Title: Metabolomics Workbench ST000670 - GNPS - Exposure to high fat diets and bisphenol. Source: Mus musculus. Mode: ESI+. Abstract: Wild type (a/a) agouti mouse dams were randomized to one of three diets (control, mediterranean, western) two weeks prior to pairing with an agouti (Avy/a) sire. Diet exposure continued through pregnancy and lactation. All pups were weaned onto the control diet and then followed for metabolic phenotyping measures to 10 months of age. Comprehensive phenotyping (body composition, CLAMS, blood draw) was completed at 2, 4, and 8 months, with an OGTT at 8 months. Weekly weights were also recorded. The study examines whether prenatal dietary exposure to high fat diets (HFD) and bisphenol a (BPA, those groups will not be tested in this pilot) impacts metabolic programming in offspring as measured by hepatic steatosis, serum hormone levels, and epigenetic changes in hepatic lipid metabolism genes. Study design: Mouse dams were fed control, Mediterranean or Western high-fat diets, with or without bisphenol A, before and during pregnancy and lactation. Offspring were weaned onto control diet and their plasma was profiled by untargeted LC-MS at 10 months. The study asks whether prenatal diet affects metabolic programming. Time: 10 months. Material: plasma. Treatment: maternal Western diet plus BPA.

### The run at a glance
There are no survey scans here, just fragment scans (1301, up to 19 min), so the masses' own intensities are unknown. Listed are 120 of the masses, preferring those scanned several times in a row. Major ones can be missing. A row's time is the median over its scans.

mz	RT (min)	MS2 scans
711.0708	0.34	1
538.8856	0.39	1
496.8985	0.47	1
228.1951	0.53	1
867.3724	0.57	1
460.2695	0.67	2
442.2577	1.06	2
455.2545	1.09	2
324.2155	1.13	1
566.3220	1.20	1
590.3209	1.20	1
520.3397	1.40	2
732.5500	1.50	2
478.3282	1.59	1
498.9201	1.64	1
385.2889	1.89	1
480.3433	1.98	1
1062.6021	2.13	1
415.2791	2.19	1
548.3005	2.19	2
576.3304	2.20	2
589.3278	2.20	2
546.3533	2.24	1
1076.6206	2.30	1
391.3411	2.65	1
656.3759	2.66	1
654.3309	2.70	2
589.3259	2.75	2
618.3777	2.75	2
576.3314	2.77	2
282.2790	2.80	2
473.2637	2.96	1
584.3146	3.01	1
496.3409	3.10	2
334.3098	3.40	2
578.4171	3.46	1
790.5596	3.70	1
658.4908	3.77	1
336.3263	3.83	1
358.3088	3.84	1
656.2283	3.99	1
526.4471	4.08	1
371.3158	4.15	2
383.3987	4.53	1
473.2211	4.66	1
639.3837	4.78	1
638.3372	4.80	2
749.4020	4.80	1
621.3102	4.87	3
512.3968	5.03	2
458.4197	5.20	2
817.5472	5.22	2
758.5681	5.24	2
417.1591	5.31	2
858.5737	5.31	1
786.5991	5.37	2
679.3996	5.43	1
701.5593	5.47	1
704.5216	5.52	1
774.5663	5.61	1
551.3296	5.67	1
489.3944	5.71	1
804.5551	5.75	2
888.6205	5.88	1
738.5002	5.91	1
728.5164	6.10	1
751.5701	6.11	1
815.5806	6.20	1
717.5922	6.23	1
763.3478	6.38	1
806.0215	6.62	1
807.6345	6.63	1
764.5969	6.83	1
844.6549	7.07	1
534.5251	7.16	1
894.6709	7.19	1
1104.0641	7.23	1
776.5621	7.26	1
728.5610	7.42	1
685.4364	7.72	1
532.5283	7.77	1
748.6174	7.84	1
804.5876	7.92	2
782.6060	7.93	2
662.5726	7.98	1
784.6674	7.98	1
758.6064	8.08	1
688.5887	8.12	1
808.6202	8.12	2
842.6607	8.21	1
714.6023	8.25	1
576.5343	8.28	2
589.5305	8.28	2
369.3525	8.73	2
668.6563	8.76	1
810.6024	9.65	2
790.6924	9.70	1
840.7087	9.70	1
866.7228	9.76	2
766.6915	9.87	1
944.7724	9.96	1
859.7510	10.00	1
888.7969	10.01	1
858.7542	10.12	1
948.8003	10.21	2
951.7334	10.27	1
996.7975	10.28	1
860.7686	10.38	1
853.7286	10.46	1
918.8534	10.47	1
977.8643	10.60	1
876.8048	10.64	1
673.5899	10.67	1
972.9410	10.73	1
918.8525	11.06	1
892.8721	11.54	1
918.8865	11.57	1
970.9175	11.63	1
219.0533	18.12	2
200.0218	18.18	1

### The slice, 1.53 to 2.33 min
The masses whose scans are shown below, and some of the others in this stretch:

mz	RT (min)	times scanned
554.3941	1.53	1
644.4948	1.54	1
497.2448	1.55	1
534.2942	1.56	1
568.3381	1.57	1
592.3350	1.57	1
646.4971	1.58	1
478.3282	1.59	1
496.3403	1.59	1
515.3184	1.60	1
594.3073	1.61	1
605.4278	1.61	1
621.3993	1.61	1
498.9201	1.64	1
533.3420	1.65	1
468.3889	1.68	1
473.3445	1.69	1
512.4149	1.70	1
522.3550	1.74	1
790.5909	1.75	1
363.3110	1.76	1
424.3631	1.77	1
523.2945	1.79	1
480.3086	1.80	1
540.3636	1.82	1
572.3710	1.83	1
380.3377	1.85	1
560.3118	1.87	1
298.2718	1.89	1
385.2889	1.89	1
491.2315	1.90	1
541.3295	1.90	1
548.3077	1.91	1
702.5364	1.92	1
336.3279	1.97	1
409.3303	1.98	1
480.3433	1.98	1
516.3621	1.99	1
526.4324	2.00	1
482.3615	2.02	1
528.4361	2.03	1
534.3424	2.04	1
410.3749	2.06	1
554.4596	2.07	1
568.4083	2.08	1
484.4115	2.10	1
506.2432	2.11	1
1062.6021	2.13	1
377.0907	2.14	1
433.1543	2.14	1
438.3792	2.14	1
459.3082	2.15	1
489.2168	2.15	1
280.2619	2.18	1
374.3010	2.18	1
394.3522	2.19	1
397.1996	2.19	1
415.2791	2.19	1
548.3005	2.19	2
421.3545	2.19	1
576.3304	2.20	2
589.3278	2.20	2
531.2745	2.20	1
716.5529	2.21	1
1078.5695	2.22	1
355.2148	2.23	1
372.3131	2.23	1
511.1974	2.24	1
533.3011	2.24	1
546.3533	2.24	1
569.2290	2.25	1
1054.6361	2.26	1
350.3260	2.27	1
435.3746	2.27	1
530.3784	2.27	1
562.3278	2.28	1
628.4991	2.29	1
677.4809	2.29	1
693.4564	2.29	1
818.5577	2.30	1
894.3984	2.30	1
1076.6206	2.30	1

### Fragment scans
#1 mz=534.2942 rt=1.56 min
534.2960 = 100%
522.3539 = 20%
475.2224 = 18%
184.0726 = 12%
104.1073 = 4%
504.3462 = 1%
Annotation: Ion formula probably C24H50KNO7P+.
Peak formulas, by exact mass: 534.2960: C24H50KNO7P+ precursor; 475.2224: C21H41KO7P+ (C3H9N lost); 104.1073: C5H14NO+

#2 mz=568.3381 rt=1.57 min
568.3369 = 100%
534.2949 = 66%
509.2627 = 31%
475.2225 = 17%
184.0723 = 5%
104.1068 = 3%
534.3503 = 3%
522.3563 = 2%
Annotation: A weak lead: LPC 20:3, C28H52NO7P, [M+Na]+.
Peak formulas, by exact mass: 568.3369: C28H52NNaO7P+ precursor; 509.2627: C25H43NaO7P+ (C3H9N lost); 104.1068: C5H14NO+

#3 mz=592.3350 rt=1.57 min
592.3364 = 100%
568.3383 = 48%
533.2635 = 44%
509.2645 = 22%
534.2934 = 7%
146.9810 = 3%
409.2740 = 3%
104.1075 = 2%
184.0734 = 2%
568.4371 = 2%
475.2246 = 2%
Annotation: Ion formula probably C30H52NNaO7P+. Class: Glycerophospholipids. This scan alone may not settle the call.
Peak formulas, by exact mass: 592.3364: C30H52NNaO7P+ precursor; 534.2934: C27H46NNaO6P+ (C3H6O lost); 533.2635: C27H43NaO7P+ (C3H9N lost); 146.9810: C2H5NaO4P+; 104.1075: C5H14NO+

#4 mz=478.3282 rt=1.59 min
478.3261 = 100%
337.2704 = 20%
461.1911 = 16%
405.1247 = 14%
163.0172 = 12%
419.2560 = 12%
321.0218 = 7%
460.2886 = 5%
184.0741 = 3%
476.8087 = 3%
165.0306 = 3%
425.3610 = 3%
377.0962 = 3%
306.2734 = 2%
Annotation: Ion formula probably C24H49NO6P+. This ion alone may not settle the call.

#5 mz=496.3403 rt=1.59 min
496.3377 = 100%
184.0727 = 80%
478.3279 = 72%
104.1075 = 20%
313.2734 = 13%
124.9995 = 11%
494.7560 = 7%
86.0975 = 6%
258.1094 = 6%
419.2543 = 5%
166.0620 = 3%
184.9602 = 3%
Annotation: Level 3: LPC 16:0 | C24H50NO7P | [M+H]+. Branching and the place of the chain on the backbone are not determined.
Peak formulas, by exact mass: 496.3377: C24H51NO7P+ precursor; 478.3279: C24H49NO6P+ (H2O lost); 419.2543: C21H40O6P+; 313.2734: C19H37O3+ (C5H14NO4P lost); 258.1094: C8H21NO6P+; 184.0727: C5H15NO4P+; 124.9995: C2H6O4P+; 104.1075: C5H14NO+; 86.0975: C5H12N+

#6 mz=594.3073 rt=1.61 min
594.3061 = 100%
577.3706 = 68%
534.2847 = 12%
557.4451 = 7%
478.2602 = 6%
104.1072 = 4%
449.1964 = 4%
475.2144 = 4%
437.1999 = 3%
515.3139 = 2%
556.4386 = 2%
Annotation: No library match. No formula scored well. Precursor loses C2H4O2 to 534.2847. Fragments with one fitting formula: 104.1072 C5H14NO+.

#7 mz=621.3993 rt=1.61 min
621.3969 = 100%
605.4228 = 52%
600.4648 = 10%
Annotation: Ion formula probably C30H62KO10+. This ion alone may not settle the call.

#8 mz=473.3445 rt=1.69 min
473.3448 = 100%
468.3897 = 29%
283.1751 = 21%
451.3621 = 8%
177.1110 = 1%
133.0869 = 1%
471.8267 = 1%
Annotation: Ion formula probably C24H50NaO7+.

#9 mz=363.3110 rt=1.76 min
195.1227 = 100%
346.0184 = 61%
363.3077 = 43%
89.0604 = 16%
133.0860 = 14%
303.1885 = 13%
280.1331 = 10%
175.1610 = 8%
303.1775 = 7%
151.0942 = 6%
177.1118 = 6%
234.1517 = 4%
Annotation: Tentatively 3,6,9,12-Tetraoxatetracosan-1-ol, CCCCCCCCCCCCOCCOCCOCCOCCO or a related isomer (C20H42O5, [M+H]+). Class: Organooxygen compounds.
Peak formulas, by exact mass: 363.3077: C20H43O5+ precursor; 195.1227: C8H19O5+ (C12H24 lost)
Candidates for C20H42O5 [M+H]+, with the chance of each: 3,6,9,12-Tetraoxatetracosan-1-ol, CCCCCCCCCCCCOCCOCCOCCOCCO, p=0.31; other, p=0.69

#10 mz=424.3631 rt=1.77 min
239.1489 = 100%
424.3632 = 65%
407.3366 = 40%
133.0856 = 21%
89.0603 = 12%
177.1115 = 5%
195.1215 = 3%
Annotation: Likely Laureth-5, CCCCCCCCCCCCOCCOCCOCCOCCOCCO or a close isomer (C22H46O6, [M+NH4]+). Class: Organooxygen compounds.
Peak formulas, by exact mass: 424.3632: C22H50NO6+ precursor; 407.3366: C22H47O6+ (NH3 lost); 239.1489: C10H23O6+ (C12H27N lost)

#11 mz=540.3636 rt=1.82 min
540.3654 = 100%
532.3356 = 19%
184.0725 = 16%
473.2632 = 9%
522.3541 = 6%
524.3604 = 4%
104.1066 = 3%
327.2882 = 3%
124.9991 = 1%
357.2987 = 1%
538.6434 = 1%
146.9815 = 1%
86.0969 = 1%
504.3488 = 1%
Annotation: Ion formula probably C26H55NO8P+. This scan alone may not settle the call.

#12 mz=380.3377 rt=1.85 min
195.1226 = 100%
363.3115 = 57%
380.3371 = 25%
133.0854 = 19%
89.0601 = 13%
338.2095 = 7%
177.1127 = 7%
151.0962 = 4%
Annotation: Likely 3,6,9,12-Tetraoxatetracosan-1-ol, CCCCCCCCCCCCOCCOCCOCCOCCO or a close isomer (C20H42O5, [M+NH4]+). Class: Organooxygen compounds.
Peak formulas, by exact mass: 380.3371: C20H46NO5+ precursor; 363.3115: C20H43O5+ (NH3 lost); 195.1226: C8H19O5+ (C12H27N lost); 151.0962: C6H15O4+

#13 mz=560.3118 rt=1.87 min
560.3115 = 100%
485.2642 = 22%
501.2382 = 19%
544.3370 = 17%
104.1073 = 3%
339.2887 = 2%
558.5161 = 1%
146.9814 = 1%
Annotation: Likely the lipid LPC 18:1 (C26H52NO7P, [M+K]+). This scan alone may not settle the call.
Peak formulas, by exact mass: 560.3115: C26H52KNO7P+ precursor; 501.2382: C23H43KO7P+ (C3H9N lost); 339.2887: C21H39O3+; 104.1073: C5H14NO+

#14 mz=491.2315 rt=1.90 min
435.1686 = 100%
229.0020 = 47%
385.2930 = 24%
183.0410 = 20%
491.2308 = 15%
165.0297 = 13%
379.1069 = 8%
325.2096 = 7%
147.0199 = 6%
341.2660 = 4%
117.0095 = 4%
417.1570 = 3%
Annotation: Ion formula probably C23H41O7P2+.
Peak formulas, by exact mass: 491.2308: C23H41O7P2+ precursor; 435.1686: C19H33O7P2+ (C4H8 lost); 379.1069: C15H25O7P2+ (C8H16 lost); 229.0020: C5H11O6P2+; 147.0199: C5H8O3P+

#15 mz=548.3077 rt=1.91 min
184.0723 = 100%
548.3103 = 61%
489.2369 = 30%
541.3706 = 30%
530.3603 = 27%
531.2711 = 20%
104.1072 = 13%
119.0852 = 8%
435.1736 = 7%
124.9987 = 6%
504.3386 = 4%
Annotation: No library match. No formula scored well. Fragments with one fitting formula: 119.0852 C9H11+, 104.1072 C5H14NO+.

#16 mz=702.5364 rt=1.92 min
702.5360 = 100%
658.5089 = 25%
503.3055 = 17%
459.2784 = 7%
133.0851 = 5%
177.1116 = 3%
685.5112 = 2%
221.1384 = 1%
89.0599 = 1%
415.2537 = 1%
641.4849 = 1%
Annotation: Ion formula probably C35H76NO12+. The call may need more than this one scan.
Peak formulas, by exact mass: 702.5360: C35H76NO12+ precursor; 685.5112: C35H73O12+ (NH3 lost); 503.3055: C22H47O12+ (C13H29N lost); 459.2784: C20H43O11+; 415.2537: C18H39O10+; 221.1384: C10H21O5+; 177.1116: C8H17O4+; 133.0851: C6H13O3+; 89.0599: C4H9O2+
Candidates for C35H72O12 [M+NH4]+, with the chance of each: CCCCCCCCCCCCCOCCOCCOCCOCCOCCOCCOCCOCCOCCOCCOCCO, p=0.24; CC(C)CCCCCCCCCCOCCOCCOCCOCCOCCOCCOCCOCCOCCOCCOCCO, p=0.04; other, p=0.72

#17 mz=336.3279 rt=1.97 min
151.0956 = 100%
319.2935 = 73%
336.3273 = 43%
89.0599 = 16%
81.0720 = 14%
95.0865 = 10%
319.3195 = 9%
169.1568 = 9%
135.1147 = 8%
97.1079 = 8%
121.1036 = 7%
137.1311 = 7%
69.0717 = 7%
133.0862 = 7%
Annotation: Ion formula probably C22H42NO+. This scan alone may not settle the call. Much of the strong signal is not assigned to this ion.

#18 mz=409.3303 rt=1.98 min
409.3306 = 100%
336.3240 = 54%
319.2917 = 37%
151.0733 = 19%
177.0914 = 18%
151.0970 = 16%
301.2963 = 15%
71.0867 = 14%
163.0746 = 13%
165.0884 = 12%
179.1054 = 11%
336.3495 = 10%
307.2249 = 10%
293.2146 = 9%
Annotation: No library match. No formula scored well. Fragments with one fitting formula: 71.0867 C5H11+.

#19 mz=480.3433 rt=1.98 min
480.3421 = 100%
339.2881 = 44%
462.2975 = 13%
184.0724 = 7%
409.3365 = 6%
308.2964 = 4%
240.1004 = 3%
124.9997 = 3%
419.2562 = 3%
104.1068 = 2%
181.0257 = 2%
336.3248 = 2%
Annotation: A weak lead: LPE O-19:1, C24H50NO6P, [M+H]+.
Peak formulas, by exact mass: 480.3421: C24H51NO6P+ precursor; 339.2881: C21H39O3+; 308.2964: C20H38NO+; 184.0724: C5H15NO4P+; 124.9997: C2H6O4P+; 104.1068: C5H14NO+

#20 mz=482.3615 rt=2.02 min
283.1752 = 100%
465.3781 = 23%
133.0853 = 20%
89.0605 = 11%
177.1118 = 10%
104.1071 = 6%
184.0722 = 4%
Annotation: Ion formula probably C24H53NO6P+.

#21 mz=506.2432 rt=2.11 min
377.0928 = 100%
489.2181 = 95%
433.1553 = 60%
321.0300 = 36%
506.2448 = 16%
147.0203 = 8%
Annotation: Likely formula C23H38O7P2 ([M+NH4]+, ion C23H42NO7P2+).
Peak formulas, by exact mass: 506.2448: C23H42NO7P2+ precursor; 489.2181: C23H39O7P2+ (NH3 lost); 433.1553: C19H31O7P2+ (C4H11N lost); 377.0928: C15H23O7P2+ (C8H19N lost); 321.0300: C11H15O7P2+ (C12H27N lost); 147.0203: C5H8O3P+
Candidates for C23H38O7P2 [M+NH4]+, with the chance of each: CC(C)(C)c1cc(C(C)(C)C)c(OP2OCC3(CO2)COP(=O)(O)OC3)c(C(C)(C)C)c1 (in silico), p=0.18; other, p=0.82

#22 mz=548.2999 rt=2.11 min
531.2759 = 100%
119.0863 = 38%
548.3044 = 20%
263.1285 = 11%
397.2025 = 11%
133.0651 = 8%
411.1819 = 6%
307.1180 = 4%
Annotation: Likely formula C33H38O6 ([M+NH4]+, ion C33H42NO6+).
Peak formulas, by exact mass: 548.3044: C33H42NO6+ precursor; 531.2759: C33H39O6+ (NH3 lost); 411.1819: C24H27O6+ (C9H15N lost); 397.2025: C24H29O5+ (C9H13NO lost); 307.1180: C16H19O6+; 263.1285: C15H19O4+; 133.0651: C9H9O+; 119.0863: C9H11+

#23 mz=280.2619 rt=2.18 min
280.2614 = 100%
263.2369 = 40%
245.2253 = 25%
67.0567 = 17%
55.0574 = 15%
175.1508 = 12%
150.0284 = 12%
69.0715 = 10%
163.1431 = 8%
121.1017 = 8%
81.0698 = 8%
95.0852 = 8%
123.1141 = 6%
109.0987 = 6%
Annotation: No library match. No formula scored well. Precursor loses H2O + NH3 to 245.2253. Fragments with one fitting formula: 95.0852 C7H11+, 81.0698 C6H9+.

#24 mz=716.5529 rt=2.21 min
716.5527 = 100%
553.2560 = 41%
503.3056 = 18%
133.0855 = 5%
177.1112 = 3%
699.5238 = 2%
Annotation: Likely formula C36H74O12 ([M+NH4]+, ion C36H78NO12+).

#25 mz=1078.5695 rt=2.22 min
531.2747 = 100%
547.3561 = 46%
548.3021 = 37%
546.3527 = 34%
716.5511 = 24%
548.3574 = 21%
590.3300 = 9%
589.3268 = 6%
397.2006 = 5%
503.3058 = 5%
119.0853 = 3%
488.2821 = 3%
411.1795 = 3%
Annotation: Comes out with scan 22, and the two masses fit one molecule, C33H38O6, as [M+NH4]+ there and [2M+NH4]+ here. The ion is then C66H80NO12+.

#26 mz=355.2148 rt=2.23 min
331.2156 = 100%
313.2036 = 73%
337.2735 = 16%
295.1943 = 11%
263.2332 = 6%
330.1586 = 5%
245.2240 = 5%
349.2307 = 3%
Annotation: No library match. No formula scored well. Precursor loses C2H2O to 313.2036, C2H4O2 to 295.1943.

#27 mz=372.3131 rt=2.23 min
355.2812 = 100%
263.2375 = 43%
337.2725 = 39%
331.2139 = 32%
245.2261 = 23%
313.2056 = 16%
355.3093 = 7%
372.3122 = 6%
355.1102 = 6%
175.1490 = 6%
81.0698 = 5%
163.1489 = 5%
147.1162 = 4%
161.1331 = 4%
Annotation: Ion formula C21H42NO4+; adduct and structure open.

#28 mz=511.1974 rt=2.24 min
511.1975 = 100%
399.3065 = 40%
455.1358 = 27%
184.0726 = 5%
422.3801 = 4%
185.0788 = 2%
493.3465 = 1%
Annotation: Ion formula probably C23H38NaO7P2+. This ion alone may not settle the call.

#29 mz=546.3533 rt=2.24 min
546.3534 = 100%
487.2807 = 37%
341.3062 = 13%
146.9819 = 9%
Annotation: Likely the lipid LPC 18:0 (C26H54NO7P, [M+Na]+).
Peak formulas, by exact mass: 546.3534: C26H54NNaO7P+ precursor; 487.2807: C23H45NaO7P+ (C3H9N lost); 341.3062: C21H41O3+; 146.9819: C2H5NaO4P+

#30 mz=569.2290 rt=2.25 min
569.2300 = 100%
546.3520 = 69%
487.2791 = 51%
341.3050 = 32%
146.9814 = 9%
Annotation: Comes out with scan 22, and the two masses fit one molecule, C33H38O6, as [M+NH4]+ there and [M+K]+ here. So this ion is probably C33H38KO6+.

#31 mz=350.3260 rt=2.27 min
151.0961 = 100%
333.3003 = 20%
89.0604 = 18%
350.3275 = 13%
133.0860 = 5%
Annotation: Tentatively 2-[2-(2-tridecoxyethoxy)ethoxy]ethanol, CCCCCCCCCCCCCOCCOCCOCCO or a related isomer (C19H40O4, [M+NH4]+). Class: Organooxygen compounds.
Peak formulas, by exact mass: 350.3275: C19H44NO4+ precursor; 333.3003: C19H41O4+ (NH3 lost); 151.0961: C6H15O4+ (C13H29N lost)

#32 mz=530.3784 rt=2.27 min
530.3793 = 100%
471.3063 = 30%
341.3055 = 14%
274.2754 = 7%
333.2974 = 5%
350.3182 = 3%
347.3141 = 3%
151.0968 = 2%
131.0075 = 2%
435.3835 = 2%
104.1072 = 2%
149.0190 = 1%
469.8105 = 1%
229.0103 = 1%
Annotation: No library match. No formula scored well. Precursor loses C3H9N to 471.3063. Fragments with one fitting formula: 104.1072 C5H14NO+.

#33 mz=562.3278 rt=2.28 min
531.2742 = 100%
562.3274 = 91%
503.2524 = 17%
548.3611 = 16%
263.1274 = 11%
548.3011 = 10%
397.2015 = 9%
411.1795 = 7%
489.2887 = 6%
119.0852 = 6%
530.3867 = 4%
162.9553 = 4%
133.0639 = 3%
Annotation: Comes out with scan 29, and together they fit one molecule, C26H54NO7P, as [M+Na]+ there and [M+K]+ here. Without that clue: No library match. No formula scored well. Precursor loses C3H9N to 503.2524. Fragments with one fitting formula: 119.0852 C9H11+.

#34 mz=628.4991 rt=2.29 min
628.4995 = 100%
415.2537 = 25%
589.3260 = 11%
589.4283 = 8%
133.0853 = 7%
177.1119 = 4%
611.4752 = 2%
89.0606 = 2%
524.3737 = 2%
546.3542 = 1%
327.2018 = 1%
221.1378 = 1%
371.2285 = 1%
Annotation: Tentatively CCCCCCCCCCCCCCOCCOCCOCCOCCOCCOCCOCCOCCOCCO or a related isomer (C32H66O10, [M+NH4]+). Class: Organooxygen compounds.
Peak formulas, by exact mass: 628.4995: C32H70NO10+ precursor; 611.4752: C32H67O10+ (NH3 lost); 415.2537: C18H39O10+; 327.2018: C14H31O8+; 221.1378: C10H21O5+; 177.1119: C8H17O4+; 133.0853: C6H13O3+; 89.0606: C4H9O2+
Candidates for C32H66O10 [M+NH4]+, with the chance of each: CCCCCCCCCCCCCCOCCOCCOCCOCCOCCOCCOCCOCCOCCO, p=0.36; CCCCCCCCCCCCC(C)OCCOCCOCCOCCOCCOCCOCCOCCOCCO (in silico), p=0.04; other, p=0.60

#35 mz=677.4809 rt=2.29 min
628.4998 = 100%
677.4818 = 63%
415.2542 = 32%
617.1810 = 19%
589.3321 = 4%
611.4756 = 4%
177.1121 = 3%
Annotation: Ion formula probably C34H70NaO11+. This ion alone may not settle the call. Much of the strong signal is not assigned to this ion.

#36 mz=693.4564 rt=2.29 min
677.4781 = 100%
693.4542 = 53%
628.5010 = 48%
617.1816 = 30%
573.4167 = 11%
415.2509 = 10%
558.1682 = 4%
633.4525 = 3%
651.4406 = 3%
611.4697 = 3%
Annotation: Ion formula probably C34H70KO11+. This ion alone may not settle the call. Much of the strong signal is not assigned to this ion.

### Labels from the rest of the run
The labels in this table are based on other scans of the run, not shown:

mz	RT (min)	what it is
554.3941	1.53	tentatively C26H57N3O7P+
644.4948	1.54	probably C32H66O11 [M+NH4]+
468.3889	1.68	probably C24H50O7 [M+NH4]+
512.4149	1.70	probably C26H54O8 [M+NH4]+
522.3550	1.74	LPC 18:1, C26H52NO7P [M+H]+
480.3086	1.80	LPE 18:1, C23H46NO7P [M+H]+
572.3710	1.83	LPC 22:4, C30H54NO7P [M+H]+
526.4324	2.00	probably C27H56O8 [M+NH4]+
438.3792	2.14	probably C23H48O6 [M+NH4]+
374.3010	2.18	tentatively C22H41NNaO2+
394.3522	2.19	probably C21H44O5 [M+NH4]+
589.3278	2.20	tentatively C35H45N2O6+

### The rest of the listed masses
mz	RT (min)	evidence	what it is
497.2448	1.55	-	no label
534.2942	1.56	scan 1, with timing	probably [M+K]+ of the molecule that gives 496.3403 (LPC 16:0)
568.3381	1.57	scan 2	tentatively LPC 20:3, C28H52NO7P [M+Na]+
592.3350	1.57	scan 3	tentatively C30H52NNaO7P+
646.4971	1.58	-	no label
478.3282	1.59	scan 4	tentatively C24H49NO6P+
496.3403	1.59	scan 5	LPC 16:0, C24H50NO7P [M+H]+
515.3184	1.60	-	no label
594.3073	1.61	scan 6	no label
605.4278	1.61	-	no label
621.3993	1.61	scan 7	tentatively C30H62KO10+
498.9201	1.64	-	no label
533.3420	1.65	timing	probably [M+K]+ of the molecule that gives 512.4149 (C26H54O8)
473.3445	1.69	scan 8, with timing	probably [M+Na]+ of the molecule that gives 468.3889 (C24H50O7)
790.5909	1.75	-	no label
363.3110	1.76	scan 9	tentatively 3,6,9,12-Tetraoxatetracosan-1-ol or an isomer, C20H42O5 [M+H]+, usually a lab contaminant
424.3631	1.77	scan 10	likely Laureth-5 or an isomer, C22H46O6 [M+NH4]+, usually a lab contaminant
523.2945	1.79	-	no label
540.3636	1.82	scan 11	tentatively C26H55NO8P+
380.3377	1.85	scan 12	likely 3,6,9,12-Tetraoxatetracosan-1-ol or an isomer, C20H42O5 [M+NH4]+, usually a lab contaminant
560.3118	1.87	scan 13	likely LPC 18:1, C26H52NO7P [M+K]+
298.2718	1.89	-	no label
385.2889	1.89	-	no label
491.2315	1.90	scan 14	tentatively C23H41O7P2+
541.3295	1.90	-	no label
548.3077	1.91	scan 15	no label
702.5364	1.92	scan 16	tentatively C35H76NO12+
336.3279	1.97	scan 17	tentatively C22H42NO+ (the spectrum may be mixed)
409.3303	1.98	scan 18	no label
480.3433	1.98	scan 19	tentatively LPE O-19:1, C24H50NO6P [M+H]+
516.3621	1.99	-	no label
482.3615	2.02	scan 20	tentatively C24H53NO6P+
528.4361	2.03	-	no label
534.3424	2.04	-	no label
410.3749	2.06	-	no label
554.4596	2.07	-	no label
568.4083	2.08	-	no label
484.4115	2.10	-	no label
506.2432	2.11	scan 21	probably C23H38O7P2 [M+NH4]+
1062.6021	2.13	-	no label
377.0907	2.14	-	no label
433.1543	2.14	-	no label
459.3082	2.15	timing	probably [M+K]+ of the molecule that gives 438.3792 (C23H48O6)
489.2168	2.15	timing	probably [M+H]+ of the molecule that gives 506.2432 (C23H38O7P2)
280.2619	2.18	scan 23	no label
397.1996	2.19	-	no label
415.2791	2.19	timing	probably [M+K]+ of the molecule that gives 394.3522 (C21H44O5)
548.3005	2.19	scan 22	probably C33H38O6 [M+NH4]+
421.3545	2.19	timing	probably [M+H]+ of the molecule that gives 438.3792 (C23H48O6)
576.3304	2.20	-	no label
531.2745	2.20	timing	probably [M+H]+ of the molecule that gives 548.3005 (C33H38O6)
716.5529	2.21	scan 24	probably C36H74O12 [M+NH4]+
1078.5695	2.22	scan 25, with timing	probably [2M+NH4]+ of the molecule that gives 548.3005 (C33H38O6)
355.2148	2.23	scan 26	no label
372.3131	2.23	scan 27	probably C21H42NO4+
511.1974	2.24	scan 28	tentatively C23H38NaO7P2+
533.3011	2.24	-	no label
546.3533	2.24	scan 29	likely LPC 18:0, C26H54NO7P [M+Na]+
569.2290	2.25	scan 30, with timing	probably [M+K]+ of the molecule that gives 548.3005 (C33H38O6)
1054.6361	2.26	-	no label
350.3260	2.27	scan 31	tentatively 2-[2-(2-tridecoxyethoxy)ethoxy]ethanol or an isomer, C19H40O4 [M+NH4]+, usually a lab contaminant
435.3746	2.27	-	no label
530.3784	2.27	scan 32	no label
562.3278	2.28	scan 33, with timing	probably [M+K]+ of the molecule that gives 546.3533 (likely LPC 18:0)
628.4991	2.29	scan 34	tentatively CCCCCCCCCCCCCCOCCOCCOCCOCCOCCOCCOCCOCCOCCO or an isomer, C32H66O10 [M+NH4]+, usually a lab contaminant
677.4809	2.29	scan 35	tentatively C34H70NaO11+ (the spectrum may be mixed)
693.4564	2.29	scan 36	tentatively C34H70KO11+ (the spectrum may be mixed)
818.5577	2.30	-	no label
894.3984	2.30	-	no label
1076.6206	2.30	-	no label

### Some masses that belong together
- At 1.59 min, 2 masses probably come from one molecule, LPC 16:0 (C24H50NO7P): 496.3403 [M+H]+ and 534.2942 [M+K]+.
- At 1.68 min, 2 masses probably come from one molecule, C24H50O7: 468.3889 [M+NH4]+ and 473.3445 [M+Na]+.
- At 1.70 min, 2 masses probably come from one molecule, C26H54O8: 512.4149 [M+NH4]+ and 533.3420 [M+K]+.
- At 2.11 min, 2 masses probably come from one molecule, C23H38O7P2: 506.2432 [M+NH4]+ and 489.2168 [M+H]+.
- At 2.14 min, 3 masses probably come from one molecule, C23H48O6: 438.3792 [M+NH4]+, 421.3545 [M+H]+ and 459.3082 [M+K]+.
- At 2.19 min, 2 masses probably come from one molecule, C21H44O5: 394.3522 [M+NH4]+ and 415.2791 [M+K]+.
- At 2.19 min, 4 masses probably come from one molecule, C33H38O6: 548.3005 [M+NH4]+, 531.2745 [M+H]+, 569.2290 [M+K]+ and 1078.5695 [2M+NH4]+.
- At 2.24 min, 2 masses probably come from one molecule, likely LPC 18:0 (C26H54NO7P): 546.3533 [M+Na]+ and 562.3278 [M+K]+.